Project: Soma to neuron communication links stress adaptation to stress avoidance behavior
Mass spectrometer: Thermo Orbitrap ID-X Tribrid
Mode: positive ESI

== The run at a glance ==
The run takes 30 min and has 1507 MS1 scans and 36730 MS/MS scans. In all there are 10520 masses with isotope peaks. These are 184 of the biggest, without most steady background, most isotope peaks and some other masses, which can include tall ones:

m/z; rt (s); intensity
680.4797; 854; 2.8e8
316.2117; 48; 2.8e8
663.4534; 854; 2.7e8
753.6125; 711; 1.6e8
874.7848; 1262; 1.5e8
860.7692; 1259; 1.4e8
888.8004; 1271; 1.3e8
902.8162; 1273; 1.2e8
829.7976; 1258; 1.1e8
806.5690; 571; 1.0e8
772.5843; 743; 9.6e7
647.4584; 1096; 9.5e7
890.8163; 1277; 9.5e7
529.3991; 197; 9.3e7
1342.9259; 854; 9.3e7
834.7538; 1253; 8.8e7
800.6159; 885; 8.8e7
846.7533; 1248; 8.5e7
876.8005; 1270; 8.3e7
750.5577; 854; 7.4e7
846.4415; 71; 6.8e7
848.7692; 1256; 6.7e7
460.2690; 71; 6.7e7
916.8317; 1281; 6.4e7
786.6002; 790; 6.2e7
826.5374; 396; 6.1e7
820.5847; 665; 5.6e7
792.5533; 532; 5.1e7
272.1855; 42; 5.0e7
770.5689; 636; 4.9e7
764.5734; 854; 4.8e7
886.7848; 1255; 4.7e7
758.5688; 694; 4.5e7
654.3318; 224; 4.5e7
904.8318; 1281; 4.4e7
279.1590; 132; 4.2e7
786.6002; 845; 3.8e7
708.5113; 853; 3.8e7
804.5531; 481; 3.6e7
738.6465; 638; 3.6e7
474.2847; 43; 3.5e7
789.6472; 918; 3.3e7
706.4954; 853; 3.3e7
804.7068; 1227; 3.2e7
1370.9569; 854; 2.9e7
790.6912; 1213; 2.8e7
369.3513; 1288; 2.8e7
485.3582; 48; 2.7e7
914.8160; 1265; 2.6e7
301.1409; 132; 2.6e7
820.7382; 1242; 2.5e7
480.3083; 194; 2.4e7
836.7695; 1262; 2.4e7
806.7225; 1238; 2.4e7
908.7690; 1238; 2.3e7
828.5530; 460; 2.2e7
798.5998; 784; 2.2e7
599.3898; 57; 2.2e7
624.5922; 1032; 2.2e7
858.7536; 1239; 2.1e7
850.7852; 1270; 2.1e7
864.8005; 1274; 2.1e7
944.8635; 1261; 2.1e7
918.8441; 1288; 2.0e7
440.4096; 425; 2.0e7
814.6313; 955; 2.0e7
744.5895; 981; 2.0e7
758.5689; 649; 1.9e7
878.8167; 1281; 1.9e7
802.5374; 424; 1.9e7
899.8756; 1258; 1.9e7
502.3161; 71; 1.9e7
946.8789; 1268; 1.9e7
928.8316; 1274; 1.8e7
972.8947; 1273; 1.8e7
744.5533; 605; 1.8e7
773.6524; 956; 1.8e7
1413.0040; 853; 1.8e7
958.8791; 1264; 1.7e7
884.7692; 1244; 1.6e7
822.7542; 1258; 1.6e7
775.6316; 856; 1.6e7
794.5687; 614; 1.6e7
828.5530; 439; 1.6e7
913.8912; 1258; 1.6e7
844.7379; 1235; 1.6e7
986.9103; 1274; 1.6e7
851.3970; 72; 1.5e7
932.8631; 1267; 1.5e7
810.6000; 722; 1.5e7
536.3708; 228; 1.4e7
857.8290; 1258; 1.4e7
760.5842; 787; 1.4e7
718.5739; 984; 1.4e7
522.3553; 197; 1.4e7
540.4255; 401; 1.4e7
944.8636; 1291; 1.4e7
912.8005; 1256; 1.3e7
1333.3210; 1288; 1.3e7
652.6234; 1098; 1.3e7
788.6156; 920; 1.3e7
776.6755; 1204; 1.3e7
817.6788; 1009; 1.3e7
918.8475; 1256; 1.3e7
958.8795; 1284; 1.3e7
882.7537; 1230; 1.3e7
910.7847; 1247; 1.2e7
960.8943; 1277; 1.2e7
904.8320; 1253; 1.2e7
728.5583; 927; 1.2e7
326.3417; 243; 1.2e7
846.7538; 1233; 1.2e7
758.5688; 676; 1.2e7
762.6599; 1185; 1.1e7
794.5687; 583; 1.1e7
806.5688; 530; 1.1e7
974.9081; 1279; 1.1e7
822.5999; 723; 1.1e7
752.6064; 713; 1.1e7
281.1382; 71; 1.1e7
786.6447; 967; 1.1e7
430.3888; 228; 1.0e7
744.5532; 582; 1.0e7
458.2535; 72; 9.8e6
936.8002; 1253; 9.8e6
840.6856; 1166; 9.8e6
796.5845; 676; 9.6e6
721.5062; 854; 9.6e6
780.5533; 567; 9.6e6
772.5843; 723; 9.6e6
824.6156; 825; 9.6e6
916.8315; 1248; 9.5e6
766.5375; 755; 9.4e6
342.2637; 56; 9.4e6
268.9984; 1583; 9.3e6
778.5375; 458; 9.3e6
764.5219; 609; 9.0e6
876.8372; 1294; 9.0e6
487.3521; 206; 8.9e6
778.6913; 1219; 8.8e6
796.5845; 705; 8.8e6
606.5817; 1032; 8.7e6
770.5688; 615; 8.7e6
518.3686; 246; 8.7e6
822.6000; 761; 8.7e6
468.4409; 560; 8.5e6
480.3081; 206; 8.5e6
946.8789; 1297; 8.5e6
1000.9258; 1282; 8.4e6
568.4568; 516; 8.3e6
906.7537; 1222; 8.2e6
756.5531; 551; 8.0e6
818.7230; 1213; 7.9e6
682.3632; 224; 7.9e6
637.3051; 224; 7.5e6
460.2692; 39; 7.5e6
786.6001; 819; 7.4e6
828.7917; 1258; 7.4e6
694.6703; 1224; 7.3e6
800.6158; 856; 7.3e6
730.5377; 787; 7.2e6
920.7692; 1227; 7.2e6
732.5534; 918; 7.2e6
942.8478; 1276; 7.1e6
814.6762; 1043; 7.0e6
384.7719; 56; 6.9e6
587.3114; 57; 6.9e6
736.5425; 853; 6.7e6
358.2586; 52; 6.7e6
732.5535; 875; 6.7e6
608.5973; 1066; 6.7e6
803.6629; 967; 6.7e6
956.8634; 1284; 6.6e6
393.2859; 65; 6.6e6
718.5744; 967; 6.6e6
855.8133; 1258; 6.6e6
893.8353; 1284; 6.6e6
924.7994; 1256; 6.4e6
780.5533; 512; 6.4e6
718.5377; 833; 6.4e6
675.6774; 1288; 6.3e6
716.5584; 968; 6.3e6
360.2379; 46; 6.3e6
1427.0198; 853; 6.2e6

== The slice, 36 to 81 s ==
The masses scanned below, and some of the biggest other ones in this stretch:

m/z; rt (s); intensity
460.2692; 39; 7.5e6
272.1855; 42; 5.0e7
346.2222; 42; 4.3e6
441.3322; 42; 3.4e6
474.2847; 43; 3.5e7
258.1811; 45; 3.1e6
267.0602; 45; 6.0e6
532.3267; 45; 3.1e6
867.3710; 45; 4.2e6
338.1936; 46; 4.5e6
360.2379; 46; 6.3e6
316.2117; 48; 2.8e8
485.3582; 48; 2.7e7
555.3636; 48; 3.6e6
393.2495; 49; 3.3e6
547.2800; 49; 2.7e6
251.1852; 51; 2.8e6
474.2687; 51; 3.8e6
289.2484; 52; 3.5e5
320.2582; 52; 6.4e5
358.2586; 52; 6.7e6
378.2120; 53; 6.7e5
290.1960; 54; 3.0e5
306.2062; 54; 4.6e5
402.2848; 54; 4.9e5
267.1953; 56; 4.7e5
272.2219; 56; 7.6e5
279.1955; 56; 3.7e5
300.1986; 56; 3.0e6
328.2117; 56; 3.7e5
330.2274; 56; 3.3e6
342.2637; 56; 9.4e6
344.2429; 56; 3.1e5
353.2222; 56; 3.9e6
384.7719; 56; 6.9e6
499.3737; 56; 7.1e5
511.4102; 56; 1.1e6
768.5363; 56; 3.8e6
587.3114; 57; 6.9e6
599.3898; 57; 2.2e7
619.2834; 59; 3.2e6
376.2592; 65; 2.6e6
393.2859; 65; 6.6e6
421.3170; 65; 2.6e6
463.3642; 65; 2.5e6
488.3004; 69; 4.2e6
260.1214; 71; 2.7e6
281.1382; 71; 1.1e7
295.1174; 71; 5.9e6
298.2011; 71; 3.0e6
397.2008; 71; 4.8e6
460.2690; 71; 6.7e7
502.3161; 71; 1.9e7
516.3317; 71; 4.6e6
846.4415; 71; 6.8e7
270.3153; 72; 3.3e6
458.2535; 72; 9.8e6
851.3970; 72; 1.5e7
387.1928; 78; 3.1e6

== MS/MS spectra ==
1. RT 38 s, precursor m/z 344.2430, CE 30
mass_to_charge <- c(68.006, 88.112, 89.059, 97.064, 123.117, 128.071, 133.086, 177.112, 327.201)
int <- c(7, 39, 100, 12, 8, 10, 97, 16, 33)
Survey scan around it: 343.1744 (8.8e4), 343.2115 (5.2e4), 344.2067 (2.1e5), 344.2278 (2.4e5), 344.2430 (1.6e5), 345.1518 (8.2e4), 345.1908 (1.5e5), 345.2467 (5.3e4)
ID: Tentative composition C18H34NO5+. A better scan would help confirm this. (p = 0.89) The spectrum may be mixed.

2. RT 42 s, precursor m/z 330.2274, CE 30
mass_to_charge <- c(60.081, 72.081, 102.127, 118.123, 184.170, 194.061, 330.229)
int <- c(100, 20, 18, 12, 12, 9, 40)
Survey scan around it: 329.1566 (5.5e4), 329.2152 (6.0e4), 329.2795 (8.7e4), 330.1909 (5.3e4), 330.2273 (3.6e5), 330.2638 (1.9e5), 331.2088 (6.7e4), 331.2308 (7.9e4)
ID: Neutral losses: C6H10O4 to 184.170. Tentative composition C17H32NO5+. A better scan would help confirm this. (p = 0.86).
Possible structures (probability): C[N+](C)(C)CC(O)(CC(=O)O)C(=O)CCCCCCCCC=O as [M]+, p=0.07 | C[N+](C)(C)CC(O)(CC(=O)[O-])C(=O)CCCCCCCCC=O as [M+H]+, p=0.03 | other, p=0.90

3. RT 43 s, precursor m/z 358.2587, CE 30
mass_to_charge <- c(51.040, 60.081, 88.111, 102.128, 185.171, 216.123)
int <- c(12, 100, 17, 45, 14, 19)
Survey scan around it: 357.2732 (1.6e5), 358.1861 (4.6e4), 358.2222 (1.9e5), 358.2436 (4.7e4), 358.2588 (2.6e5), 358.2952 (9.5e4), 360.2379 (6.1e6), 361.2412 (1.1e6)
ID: Tentative composition C19H36NO5+. (p = 0.79) The spectrum may be mixed.

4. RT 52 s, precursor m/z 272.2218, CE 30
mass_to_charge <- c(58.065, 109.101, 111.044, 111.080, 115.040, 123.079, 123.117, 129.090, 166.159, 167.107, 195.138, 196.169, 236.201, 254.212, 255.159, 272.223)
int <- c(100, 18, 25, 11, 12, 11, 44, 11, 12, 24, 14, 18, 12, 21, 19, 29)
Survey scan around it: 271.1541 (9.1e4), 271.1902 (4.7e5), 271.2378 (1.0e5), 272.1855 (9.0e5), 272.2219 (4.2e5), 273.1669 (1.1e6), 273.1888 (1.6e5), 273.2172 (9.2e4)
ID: The ion is C15H30NO3+. (p = 0.99)

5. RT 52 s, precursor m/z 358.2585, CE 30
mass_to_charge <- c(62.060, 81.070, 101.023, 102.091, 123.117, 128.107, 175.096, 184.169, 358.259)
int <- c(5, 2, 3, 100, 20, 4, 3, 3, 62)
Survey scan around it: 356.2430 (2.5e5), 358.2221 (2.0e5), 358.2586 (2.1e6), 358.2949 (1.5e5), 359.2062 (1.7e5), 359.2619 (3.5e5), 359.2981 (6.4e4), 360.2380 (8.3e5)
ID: Tentative composition C19H36NO5+. (p = 0.61).
Possible structures for C19H35NO5 [M+H]+ (probability): CCCCOC(=O)CCC(=O)OC1CC(C)(C)N(CCO)C(C)(C)C1 (in silico), p=0.12 | other, p=0.88

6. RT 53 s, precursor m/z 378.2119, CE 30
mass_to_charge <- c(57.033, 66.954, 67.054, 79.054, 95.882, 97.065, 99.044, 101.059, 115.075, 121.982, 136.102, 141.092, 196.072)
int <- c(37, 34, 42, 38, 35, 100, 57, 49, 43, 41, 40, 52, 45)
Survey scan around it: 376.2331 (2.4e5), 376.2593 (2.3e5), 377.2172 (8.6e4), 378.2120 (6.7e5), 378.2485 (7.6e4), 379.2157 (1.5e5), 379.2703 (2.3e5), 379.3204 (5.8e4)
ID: C17H32NO8+; most likely C17H28O8 as [M+NH4]+. No structure assigned. A better scan would help confirm this. (p = 0.86).
Possible structures for C17H28O8 [M+NH4]+ (probability): C(OCC(COCC1CO1)(COCC1CO1)COCC1CO1)C1CO1, p=0.34 | CCC(=O)OCC(COC(=O)CC)(COC(=O)CC)COC(=O)CC, p=0.05 | other, p=0.61

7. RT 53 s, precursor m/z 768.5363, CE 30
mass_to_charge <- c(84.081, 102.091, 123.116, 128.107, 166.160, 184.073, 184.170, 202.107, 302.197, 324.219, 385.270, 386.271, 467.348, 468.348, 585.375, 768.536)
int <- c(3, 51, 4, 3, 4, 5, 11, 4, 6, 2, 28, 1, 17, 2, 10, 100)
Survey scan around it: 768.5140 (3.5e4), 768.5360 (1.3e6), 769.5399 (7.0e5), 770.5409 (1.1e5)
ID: Low-mass fragments fit 128.107 C7H14NO+, 123.116 C9H15+, 102.091 C5H12NO+, 84.081 C5H10N+.

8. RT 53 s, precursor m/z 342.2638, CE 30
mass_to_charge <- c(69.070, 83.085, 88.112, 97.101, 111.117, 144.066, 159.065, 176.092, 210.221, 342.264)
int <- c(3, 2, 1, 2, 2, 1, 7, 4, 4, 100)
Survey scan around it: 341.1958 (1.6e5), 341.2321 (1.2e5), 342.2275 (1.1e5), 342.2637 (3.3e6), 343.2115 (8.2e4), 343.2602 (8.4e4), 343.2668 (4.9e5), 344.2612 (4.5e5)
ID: The ion is C19H36NO4+. (p = 0.97)

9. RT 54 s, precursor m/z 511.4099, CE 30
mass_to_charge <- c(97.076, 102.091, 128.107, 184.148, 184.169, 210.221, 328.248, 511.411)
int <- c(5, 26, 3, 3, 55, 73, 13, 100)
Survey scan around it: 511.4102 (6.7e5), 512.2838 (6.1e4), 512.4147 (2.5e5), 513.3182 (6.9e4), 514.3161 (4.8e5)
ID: The ion is best explained as C29H55N2O5+.

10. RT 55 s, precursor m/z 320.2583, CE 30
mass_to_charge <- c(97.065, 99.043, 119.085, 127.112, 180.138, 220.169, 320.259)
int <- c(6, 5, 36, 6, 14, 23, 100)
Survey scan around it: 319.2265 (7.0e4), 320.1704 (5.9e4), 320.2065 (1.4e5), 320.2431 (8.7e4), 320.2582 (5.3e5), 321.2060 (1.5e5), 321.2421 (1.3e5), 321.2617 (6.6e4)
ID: C20H34NO2+; most likely C20H33NO2 as [M+H]+. No structure assigned. (p = 0.72)

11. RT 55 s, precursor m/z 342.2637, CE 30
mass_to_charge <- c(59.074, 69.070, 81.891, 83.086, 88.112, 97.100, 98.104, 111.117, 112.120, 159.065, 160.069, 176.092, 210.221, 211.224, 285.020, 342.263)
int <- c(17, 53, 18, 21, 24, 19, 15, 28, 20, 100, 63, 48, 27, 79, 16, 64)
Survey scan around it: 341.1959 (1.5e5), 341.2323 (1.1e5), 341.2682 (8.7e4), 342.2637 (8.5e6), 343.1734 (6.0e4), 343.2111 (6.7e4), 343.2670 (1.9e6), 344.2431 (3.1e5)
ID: Neutral losses: C5H8O4 to 210.221. The ion is C19H36NO4+. A better scan would help confirm this. (p = 0.95)

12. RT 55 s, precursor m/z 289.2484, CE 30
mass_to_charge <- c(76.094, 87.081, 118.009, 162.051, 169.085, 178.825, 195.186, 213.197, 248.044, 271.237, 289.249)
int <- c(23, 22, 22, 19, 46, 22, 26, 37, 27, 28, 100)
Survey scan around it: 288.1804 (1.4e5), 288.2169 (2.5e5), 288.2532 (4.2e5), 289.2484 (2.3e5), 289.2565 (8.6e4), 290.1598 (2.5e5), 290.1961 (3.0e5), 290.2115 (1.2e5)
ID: Neutral losses: H2O to 271.237. The ion is C15H33N2O3+. Another ion of the same compound would help confirm this. The spectrum may be mixed.

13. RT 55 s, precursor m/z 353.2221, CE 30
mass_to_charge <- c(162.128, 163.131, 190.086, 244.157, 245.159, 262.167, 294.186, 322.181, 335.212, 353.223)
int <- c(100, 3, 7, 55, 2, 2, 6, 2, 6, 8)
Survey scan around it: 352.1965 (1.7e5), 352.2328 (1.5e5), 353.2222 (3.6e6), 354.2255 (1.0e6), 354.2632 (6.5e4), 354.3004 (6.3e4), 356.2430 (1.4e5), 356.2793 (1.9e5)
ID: The ion is C22H29N2O2+. (p = 1.00) Likely class: Oxazinanes.

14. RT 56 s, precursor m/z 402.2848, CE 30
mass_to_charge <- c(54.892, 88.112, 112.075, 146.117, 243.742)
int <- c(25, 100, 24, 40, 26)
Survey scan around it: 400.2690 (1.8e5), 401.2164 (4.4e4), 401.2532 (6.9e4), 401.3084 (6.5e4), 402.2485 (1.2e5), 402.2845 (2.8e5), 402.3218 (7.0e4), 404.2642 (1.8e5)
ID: Low-mass fragments fit 146.117 C7H16NO2+, 88.112 C5H14N+. Candidate ion formulas, none certain: C21H40NO6+ 0.32.

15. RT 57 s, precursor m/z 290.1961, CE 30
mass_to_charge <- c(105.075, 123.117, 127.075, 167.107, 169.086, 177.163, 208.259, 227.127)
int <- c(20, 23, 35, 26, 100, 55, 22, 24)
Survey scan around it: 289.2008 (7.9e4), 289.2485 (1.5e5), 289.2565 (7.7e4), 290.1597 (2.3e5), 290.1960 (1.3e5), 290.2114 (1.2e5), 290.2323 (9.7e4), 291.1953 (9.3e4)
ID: Tentative composition C14H28NO5+. A better scan would help confirm this. The spectrum may be mixed.

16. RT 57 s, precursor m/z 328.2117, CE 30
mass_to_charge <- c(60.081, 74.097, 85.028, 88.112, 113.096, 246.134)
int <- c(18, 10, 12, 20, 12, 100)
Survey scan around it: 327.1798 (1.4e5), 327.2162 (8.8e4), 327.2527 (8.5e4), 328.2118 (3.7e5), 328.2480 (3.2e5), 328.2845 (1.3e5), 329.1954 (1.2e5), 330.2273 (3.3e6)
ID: Tentative composition C17H30NO5+. (p = 0.67) Likely class: Fatty Acyls. The spectrum may be mixed.

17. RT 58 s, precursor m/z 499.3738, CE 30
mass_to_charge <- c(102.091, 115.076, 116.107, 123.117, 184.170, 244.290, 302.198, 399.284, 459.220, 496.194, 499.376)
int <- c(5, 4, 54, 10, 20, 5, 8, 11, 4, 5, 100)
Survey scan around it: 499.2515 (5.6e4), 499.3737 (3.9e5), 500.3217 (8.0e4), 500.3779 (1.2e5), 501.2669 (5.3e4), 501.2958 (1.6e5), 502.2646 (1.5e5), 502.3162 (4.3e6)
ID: C27H51N2O6+; most likely C27H50N2O6 as [M+H]+. No structure assigned. (p = 0.91)

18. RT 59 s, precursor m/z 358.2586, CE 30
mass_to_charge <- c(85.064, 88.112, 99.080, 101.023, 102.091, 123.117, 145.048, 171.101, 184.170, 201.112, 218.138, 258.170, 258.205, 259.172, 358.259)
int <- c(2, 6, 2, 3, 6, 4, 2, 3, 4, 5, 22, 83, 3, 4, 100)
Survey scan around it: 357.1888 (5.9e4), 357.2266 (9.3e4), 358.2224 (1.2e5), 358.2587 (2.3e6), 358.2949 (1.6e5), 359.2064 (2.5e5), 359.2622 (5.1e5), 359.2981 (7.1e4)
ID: C19H36NO5+; most likely C19H35NO5 as [M+H]+. No structure assigned. (p = 0.94). Likely class: Fatty Acyls.
Possible structures for C19H35NO5 [M+H]+ (probability): CCC(CC)(C(=O)OC)C(=O)OCCN1C(C)(C)CC(O)CC1(C)C, p=0.16 | CCCCOC(=O)CCC(=O)OCCN1C(C)(C)CC(O)CC1(C)C (in silico), p=0.13 | other, p=0.71

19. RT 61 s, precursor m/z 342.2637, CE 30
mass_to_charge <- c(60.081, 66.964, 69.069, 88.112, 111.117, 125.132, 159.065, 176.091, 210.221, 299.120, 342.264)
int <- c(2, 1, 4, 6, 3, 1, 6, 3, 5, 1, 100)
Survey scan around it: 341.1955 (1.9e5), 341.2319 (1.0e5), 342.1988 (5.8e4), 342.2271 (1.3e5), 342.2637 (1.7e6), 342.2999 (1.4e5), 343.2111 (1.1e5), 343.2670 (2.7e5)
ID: The ion is C19H36NO4+. (p = 0.97)

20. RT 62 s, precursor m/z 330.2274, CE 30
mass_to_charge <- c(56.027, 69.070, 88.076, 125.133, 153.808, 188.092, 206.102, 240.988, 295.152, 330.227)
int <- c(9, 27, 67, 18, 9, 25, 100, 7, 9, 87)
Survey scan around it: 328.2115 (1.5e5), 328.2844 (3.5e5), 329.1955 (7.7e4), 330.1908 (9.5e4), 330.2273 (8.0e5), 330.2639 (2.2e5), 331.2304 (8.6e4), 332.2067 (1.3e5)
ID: The ion is C17H32NO5+. (p = 0.95)

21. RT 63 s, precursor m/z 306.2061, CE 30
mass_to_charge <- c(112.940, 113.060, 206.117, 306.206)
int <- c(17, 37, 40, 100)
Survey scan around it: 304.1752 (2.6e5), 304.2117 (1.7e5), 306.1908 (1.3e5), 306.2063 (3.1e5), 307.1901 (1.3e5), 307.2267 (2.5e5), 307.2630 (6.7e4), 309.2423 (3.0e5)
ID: The ion is C18H28NO3+. (p = 0.91)

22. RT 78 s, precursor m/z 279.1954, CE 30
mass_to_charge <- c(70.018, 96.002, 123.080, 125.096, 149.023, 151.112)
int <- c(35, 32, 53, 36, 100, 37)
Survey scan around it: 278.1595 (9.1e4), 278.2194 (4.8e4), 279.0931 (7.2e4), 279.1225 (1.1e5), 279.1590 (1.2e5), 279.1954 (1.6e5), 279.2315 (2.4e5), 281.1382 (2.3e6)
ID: Tentative composition C17H27O3+. The spectrum may be mixed.

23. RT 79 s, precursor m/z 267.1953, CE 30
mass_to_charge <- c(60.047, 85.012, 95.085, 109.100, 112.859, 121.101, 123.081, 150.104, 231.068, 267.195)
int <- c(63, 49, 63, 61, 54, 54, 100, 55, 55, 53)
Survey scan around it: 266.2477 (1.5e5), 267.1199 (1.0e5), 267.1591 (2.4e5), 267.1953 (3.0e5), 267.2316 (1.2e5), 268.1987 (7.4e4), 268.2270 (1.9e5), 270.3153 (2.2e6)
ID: Tentative composition C16H27O3+. (p = 0.76) The spectrum may be mixed.
Possible structures for C16H26O3 [M+H]+ (probability): CC(=O)OC(C)CCC1=C(C)C(=O)CC(C)C1(C)C, p=0.16 | CC1CCC2C(C)C(C)OC3OC4(C)CCC1C32O4, p=0.11 | methyl 2-[3-ethyl-5-(2-methylhexyl)furan-2-yl]acetate, CCCCC(C)Cc1cc(CC)c(CC(=O)OC)o1, p=0.09 | other, p=0.64

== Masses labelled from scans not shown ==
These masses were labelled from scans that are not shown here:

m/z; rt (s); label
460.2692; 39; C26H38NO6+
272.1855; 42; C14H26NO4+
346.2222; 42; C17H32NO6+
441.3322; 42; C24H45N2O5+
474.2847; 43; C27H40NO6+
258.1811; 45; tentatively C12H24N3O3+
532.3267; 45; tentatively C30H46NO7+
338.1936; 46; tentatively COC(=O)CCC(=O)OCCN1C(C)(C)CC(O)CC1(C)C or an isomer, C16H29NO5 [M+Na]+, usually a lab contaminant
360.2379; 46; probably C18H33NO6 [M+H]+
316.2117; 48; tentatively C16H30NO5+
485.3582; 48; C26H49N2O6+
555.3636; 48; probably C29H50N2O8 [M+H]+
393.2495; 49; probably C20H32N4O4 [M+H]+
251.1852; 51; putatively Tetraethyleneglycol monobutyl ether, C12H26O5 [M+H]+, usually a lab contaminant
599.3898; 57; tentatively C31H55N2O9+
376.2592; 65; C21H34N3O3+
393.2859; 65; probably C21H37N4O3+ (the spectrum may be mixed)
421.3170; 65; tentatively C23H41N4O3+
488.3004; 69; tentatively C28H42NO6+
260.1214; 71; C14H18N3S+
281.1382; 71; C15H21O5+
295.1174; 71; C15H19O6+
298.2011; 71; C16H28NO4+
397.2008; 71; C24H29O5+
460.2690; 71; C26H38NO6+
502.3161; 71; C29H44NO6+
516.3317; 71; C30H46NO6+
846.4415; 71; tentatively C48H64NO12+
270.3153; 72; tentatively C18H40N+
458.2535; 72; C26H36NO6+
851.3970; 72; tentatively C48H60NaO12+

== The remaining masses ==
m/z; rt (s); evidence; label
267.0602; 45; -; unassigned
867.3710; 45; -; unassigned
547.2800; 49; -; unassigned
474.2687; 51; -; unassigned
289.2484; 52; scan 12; probably C15H33N2O3+ (the spectrum may be mixed)
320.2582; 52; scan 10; probably C20H33NO2 [M+H]+
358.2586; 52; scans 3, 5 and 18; probably C19H35NO5 [M+H]+
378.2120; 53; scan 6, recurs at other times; probably C17H28O8 [M+NH4]+ (perhaps background, or a peak's tail)
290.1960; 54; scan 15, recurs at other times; tentatively C14H28NO5+ (the spectrum may be mixed) (perhaps background, or a peak's tail)
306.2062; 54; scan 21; C18H28NO3+
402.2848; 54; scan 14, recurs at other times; unassigned (perhaps background, or a peak's tail)
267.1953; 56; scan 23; tentatively C16H27O3+ (the spectrum may be mixed)
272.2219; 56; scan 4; C15H30NO3+
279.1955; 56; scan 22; tentatively C17H27O3+ (the spectrum may be mixed)
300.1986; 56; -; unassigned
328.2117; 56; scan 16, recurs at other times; tentatively C17H30NO5+ (the spectrum may be mixed) (perhaps background, or a peak's tail)
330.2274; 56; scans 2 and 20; tentatively C17H32NO5+
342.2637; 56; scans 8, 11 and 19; C19H36NO4+
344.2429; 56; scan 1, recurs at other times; tentatively C18H34NO5+ (the spectrum may be mixed) (perhaps background, or a peak's tail)
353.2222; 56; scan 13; C22H29N2O2+
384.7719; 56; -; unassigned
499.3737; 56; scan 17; probably C27H50N2O6 [M+H]+
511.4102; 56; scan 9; C29H55N2O5+
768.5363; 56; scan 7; unassigned
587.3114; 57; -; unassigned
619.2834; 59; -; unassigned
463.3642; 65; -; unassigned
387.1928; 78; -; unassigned